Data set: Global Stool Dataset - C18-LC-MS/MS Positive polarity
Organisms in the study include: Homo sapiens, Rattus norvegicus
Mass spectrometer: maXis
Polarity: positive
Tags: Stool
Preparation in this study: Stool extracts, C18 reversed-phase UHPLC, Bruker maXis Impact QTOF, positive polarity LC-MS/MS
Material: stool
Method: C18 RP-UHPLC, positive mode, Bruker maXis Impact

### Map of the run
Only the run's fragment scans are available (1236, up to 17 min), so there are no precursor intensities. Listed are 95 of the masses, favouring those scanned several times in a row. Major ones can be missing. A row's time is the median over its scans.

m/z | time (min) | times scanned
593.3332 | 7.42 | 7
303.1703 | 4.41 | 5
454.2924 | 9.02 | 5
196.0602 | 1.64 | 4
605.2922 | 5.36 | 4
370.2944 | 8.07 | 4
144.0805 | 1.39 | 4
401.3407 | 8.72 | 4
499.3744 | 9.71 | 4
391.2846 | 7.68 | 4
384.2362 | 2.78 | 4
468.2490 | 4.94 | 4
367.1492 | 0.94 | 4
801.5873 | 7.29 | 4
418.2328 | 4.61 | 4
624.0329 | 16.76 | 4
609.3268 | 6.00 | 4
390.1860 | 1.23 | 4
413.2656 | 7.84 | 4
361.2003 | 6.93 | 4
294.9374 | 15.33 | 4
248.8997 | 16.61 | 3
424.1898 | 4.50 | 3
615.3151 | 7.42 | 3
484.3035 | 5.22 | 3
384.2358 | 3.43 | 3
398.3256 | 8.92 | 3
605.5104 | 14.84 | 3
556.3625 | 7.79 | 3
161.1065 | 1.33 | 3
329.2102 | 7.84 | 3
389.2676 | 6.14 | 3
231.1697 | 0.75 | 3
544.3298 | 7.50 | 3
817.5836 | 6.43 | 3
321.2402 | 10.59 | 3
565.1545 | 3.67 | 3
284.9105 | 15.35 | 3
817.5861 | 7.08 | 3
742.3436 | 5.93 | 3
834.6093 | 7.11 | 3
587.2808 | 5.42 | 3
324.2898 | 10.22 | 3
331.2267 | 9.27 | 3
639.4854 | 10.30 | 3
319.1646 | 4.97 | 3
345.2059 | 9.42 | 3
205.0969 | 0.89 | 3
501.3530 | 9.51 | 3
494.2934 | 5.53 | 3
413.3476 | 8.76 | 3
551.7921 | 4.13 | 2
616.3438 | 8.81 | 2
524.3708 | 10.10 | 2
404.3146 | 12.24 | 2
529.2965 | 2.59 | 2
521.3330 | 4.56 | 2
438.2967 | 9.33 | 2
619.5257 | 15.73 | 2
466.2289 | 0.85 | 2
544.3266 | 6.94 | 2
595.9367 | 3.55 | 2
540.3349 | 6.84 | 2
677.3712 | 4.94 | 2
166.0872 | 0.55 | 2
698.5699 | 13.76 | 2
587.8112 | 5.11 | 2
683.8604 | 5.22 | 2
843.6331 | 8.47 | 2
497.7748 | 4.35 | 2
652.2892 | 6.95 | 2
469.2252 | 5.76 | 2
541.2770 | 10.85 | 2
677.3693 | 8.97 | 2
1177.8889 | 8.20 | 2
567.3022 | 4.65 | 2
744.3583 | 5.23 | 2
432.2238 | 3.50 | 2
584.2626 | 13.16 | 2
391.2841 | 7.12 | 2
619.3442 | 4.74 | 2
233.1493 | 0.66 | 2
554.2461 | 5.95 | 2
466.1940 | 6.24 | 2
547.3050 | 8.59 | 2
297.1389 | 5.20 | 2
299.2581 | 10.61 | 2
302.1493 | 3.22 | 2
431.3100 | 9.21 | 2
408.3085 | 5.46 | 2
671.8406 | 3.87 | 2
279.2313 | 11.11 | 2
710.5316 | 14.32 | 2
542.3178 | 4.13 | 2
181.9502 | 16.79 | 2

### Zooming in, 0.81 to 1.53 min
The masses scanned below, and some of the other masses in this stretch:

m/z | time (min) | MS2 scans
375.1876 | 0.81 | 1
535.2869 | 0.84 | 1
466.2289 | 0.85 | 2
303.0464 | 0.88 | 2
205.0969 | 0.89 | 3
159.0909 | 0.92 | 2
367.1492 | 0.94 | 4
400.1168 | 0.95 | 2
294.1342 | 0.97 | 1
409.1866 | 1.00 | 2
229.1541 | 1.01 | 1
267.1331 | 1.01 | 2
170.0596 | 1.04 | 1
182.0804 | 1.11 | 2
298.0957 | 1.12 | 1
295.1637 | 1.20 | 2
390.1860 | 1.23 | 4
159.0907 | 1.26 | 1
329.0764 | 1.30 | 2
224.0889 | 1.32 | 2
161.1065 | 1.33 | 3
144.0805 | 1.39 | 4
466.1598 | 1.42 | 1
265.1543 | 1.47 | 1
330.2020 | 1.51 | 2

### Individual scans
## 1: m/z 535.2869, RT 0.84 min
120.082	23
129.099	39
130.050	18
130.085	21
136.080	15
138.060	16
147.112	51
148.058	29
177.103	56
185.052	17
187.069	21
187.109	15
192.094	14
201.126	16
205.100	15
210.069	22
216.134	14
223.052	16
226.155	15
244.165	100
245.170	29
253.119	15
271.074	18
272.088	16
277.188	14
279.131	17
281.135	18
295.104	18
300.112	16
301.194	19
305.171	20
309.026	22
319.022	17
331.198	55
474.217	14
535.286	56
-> By mass alone: 147.112 C6H15N2O2+, 130.050 C5H8NO3+.

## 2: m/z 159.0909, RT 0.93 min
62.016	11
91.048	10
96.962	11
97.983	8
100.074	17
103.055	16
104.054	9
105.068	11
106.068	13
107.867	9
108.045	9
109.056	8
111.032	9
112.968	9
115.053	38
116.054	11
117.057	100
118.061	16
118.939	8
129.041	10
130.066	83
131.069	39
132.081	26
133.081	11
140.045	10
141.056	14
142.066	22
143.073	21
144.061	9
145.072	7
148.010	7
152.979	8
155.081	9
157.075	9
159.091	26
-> Best ion formula, uncertain: C10H11N2+. This scan alone may not settle the call.

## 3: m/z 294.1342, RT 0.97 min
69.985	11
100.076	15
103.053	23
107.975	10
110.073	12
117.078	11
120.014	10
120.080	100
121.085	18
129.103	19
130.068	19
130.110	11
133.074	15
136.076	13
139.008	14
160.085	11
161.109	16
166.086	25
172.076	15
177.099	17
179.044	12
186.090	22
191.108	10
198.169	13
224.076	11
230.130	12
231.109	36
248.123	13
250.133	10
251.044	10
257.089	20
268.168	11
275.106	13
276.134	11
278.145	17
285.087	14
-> Best ion formula, uncertain: C15H20NO5+.

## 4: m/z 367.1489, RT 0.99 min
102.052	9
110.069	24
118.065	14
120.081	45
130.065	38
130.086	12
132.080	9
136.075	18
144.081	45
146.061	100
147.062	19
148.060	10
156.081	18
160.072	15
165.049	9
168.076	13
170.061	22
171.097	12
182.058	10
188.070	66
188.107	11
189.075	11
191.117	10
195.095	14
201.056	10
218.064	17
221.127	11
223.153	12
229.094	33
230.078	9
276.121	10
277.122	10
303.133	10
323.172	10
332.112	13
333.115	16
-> Best ion formula, uncertain: C17H23N2O7+.
Peak formulas, by exact mass: 118.065: C8H8N+; 120.081: C8H10N+; 130.065: C9H8N+; 130.086: C6H12NO2+; 132.080: C9H10N+; 136.075: C8H10NO+; 144.081: C10H10N+; 148.060: C5H10NO4+; 156.081: C11H10N+; 165.049: C4H9N2O5+; 170.061: C11H8NO+; 188.070: C11H10NO2+; 188.107: C12H14NO+; 191.117: C11H15N2O+; 221.127: C12H17N2O2+; 229.094: C10H15NO5+•; 276.121: C15H18NO4+ (C2H5NO3 lost); 303.133: C16H19N2O4+ (CH2O2 + H2O lost); 332.112: C17H18NO6+ (H2O + NH3 lost)

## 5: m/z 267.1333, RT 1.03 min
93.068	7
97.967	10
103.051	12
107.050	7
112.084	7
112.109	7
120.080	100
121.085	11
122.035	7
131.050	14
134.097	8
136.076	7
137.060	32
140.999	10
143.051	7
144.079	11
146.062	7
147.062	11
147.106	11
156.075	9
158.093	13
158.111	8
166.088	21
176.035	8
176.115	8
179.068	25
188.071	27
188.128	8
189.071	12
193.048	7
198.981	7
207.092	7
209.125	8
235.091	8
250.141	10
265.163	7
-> C13H19N2O4+; most likely C13H18N2O4 as [M+H]+. No structure assigned.

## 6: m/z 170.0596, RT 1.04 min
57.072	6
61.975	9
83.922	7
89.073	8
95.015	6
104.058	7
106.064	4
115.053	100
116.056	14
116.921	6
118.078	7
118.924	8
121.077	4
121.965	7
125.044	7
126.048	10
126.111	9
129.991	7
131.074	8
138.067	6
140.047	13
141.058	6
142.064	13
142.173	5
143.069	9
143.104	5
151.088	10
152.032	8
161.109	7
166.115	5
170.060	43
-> C11H8NO+; most likely C11H7NO as [M+H]+. No structure assigned.

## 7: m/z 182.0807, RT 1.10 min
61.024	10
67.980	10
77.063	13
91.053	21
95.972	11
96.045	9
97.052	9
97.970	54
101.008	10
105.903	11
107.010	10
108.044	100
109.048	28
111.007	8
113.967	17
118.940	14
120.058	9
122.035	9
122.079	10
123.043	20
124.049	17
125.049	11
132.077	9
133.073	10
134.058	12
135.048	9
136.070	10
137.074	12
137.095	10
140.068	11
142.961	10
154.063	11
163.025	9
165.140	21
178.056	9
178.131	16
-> C9H12NO3+; most likely C9H11NO3 as [M+H]+. No structure assigned. Some main peaks are unassigned, so the spectrum may be mixed.

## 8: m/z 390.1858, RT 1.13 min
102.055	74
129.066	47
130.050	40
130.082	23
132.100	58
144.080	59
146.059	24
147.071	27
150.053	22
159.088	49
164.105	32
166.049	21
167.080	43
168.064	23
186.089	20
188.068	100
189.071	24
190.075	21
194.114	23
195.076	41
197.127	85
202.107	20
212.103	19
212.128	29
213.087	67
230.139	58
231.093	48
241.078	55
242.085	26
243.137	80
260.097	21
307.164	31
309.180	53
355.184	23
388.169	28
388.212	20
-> By mass alone: 144.080 C10H10N+, 130.050 C5H8NO3+, 102.055 C4H8NO2+.

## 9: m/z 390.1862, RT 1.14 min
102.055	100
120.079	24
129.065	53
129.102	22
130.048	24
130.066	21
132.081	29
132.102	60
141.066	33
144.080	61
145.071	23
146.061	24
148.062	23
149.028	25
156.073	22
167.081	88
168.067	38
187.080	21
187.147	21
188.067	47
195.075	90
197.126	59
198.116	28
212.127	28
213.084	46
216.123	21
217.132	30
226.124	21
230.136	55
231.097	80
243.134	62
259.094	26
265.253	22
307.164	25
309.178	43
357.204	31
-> Best ion formula, uncertain: C16H28N3O8+.
Possible structures for C16H27N3O8 [M+H]+ (probability): Glu-Glu-Ile, CCC(C)C(NC(=O)C(CCC(=O)O)NC(=O)C(N)CCC(=O)O)C(=O)O 0.16; Glu-Glu-Leu, CC(C)CC(NC(=O)C(CCC(=O)O)NC(=O)C(N)CCC(=O)O)C(=O)O 0.13; Glu-Ile-Glu, CCC(C)C(NC(=O)C(N)CCC(=O)O)C(=O)NC(CCC(=O)O)C(=O)O 0.04; other 0.67
Peak formulas, by exact mass: 102.055: C4H8NO2+; 129.065: C5H9N2O2+; 129.102: C6H13N2O+; 132.081: C9H10N+; 132.102: C6H14NO2+; 141.066: C6H9N2O2+; 144.080: C10H10N+; 148.062: C8H8N2O+•; 167.081: C8H11N2O2+; 168.067: C11H8N2+•; 187.147: C14H19+; 195.075: C9H11N2O3+; 198.116: C13H14N2+•; 212.127: C11H18NO3+; 216.123: C10H18NO4+; 217.132: C13H17N2O+; 231.097: C9H15N2O5+; 243.134: C11H19N2O4+; 259.094: C13H13N3O3+•

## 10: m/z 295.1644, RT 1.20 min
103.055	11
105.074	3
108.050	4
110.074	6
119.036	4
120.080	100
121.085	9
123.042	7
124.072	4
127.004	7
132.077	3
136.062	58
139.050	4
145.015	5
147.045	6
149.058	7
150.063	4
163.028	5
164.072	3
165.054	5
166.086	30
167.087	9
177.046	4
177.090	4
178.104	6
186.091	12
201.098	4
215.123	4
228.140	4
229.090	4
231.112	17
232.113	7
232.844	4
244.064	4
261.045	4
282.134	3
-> Best ion formula, uncertain: C15H23N2O4+.
Peak formulas, by exact mass: 103.055: C8H7+; 120.080: C8H10N+; 136.062: C7H8N2O+•; 165.054: C9H9O3+; 166.086: C9H12NO2+; 177.090: C11H13O2+; 186.091: C12H12NO+; 231.112: C13H15N2O2+

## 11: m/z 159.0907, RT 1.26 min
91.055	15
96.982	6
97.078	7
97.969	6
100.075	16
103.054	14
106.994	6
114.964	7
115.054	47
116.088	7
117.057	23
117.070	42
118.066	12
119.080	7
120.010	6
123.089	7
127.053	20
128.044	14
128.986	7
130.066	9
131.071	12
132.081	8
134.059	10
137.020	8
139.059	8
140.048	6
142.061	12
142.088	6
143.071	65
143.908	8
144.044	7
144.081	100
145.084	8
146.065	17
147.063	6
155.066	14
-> Best ion formula, uncertain: C10H11N2+.

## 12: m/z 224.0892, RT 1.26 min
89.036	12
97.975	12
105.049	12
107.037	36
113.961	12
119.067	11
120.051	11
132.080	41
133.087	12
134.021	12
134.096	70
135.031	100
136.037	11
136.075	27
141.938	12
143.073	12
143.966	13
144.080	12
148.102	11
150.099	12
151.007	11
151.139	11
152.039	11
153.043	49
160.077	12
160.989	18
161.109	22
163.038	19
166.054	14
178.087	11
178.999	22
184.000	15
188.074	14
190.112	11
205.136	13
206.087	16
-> By mass alone: 144.080 C10H10N+, 132.080 C9H10N+.

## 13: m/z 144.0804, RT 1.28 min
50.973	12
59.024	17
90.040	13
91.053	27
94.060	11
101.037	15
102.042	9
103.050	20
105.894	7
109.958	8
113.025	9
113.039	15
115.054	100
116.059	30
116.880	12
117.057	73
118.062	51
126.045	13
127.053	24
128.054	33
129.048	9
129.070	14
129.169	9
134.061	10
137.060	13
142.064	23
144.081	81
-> The ion is C10H10N+. This scan alone may not settle the call.

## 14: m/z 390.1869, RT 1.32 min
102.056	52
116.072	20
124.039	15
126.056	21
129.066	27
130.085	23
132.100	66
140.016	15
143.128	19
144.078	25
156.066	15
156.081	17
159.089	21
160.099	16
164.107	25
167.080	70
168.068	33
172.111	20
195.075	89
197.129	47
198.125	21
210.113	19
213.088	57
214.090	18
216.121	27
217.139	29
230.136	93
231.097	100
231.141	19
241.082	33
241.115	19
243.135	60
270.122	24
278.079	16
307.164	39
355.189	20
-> Best ion formula, uncertain: C16H28N3O8+.
Possible structures for C16H27N3O8 [M+H]+ (probability): Glu-Glu-Leu, CC(C)CC(NC(=O)C(CCC(=O)O)NC(=O)C(N)CCC(=O)O)C(=O)O 0.20; Glu-Glu-Ile, CCC(C)C(NC(=O)C(CCC(=O)O)NC(=O)C(N)CCC(=O)O)C(=O)O 0.11; other 0.69
Peak formulas, by exact mass: 124.039: C6H6NO2+; 129.066: C5H9N2O2+; 130.085: C6H12NO2+; 160.099: C10H12N2+•; 164.107: C10H14NO+; 167.080: C8H11N2O2+; 168.068: C11H8N2+•; 172.111: C12H14N+; 197.129: C10H17N2O2+; 210.113: C11H16NO3+; 213.088: C12H11N3O+•; 216.121: C10H18NO4+; 231.097: C9H15N2O5+; 241.082: C10H13N2O5+; 243.135: C11H19N2O4+; 270.122: C15H16N3O2+; 278.079: C14H14O6+•

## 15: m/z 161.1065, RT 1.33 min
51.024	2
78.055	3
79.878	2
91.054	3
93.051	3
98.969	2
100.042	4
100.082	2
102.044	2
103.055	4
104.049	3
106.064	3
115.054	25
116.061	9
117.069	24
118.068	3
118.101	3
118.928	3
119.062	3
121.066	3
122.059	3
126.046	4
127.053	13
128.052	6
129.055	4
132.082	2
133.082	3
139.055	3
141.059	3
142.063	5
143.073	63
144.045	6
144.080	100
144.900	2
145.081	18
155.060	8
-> [M+H]+ of C10H12N2, probably Tryptamine, NCCc1c[nH]c2ccccc12. Class: Indoles and derivatives.
Possible structures for C10H12N2 [M+H]+ (probability): Tryptamine, NCCc1c[nH]c2ccccc12 0.81; other 0.19
Peak formulas, by exact mass: 115.054: C9H7+ (CH6N2 lost); 117.069: C9H9+ (CH4N2 lost); 143.073: C10H9N+•; 144.080: C10H10N+ (NH3 lost)

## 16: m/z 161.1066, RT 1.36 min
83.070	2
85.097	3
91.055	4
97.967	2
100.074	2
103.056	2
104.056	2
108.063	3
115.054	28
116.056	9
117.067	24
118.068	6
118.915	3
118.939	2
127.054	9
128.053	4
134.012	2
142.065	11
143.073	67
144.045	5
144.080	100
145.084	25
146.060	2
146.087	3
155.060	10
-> [M+H]+ of C10H12N2, probably Tryptamine, NCCc1c[nH]c2ccccc12.
Possible structures for C10H12N2 [M+H]+ (probability): Tryptamine, NCCc1c[nH]c2ccccc12 0.82; other 0.18
Peak formulas, by exact mass: 115.054: C9H7+ (CH6N2 lost); 143.073: C10H9N+•; 144.080: C10H10N+ (NH3 lost)

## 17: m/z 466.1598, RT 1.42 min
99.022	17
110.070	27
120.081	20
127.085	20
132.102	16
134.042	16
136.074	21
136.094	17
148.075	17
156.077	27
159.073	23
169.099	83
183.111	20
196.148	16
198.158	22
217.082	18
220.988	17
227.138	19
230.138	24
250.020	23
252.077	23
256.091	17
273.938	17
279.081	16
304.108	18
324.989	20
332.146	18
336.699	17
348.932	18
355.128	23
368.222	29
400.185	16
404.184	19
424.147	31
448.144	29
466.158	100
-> Precursor loses C2H2O to 424.147, C6H10O5 to 304.108. By mass alone: 132.102 C6H14NO2+, 120.081 C8H10N+, 110.070 C5H8N3+. Often a marker: 120.081 (phenylalanine immonium), 110.070 (histidine immonium); isomers are possible.

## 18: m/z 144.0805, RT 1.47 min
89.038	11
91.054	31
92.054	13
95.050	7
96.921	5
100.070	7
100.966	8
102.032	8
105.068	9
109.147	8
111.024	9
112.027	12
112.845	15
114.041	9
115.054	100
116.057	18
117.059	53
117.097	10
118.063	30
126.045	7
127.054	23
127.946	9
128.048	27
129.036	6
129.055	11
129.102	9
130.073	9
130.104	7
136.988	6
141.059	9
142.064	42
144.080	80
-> Comes out with scan 15, and together they fit one molecule, C10H12N2, as [M+H]+ there and [M+H-NH3]+ here. The ion is then C10H10N+.

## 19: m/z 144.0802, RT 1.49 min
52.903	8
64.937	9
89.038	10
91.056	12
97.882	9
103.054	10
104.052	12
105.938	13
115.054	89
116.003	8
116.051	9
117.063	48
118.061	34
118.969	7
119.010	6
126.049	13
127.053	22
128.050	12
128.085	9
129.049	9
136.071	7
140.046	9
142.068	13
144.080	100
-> Appears at about the same time as scan 15, and the two masses fit one molecule, C10H12N2, as [M+H]+ there and [M+H-NH3]+ here. That would make the ion C10H10N+.

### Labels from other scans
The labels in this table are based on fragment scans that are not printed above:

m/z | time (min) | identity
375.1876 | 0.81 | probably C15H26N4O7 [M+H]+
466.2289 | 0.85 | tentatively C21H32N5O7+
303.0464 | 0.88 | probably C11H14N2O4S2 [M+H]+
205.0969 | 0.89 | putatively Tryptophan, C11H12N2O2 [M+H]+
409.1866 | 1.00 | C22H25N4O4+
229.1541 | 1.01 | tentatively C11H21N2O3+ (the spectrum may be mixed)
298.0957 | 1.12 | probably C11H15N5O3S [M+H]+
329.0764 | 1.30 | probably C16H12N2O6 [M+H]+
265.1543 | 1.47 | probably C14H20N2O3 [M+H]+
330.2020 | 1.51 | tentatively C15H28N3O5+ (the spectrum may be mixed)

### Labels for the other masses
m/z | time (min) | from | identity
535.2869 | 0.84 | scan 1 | unknown
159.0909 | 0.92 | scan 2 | tentatively C10H11N2+
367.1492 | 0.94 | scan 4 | tentatively C17H23N2O7+
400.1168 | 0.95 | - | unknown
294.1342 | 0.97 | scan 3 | tentatively C15H20NO5+
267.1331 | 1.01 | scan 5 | probably C13H18N2O4 [M+H]+
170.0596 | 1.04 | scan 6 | probably C11H7NO [M+H]+
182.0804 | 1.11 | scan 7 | probably C9H11NO3 [M+H]+ (the spectrum may be mixed)
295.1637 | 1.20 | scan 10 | tentatively C15H23N2O4+
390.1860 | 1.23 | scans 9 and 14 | tentatively C16H28N3O8+
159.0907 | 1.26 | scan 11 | tentatively C10H11N2+
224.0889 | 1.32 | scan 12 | unknown
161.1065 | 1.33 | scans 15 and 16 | likely Tryptamine, C10H12N2 [M+H]+
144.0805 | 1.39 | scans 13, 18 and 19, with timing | probably [M+H-NH3]+ of the molecule that gives 161.1065 (likely Tryptamine)
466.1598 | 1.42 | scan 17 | unknown

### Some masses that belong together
- At 1.33 min, 2 masses probably come from one molecule, likely Tryptamine (C10H12N2): 161.1065 [M+H]+ and 144.0805 [M+H-NH3]+.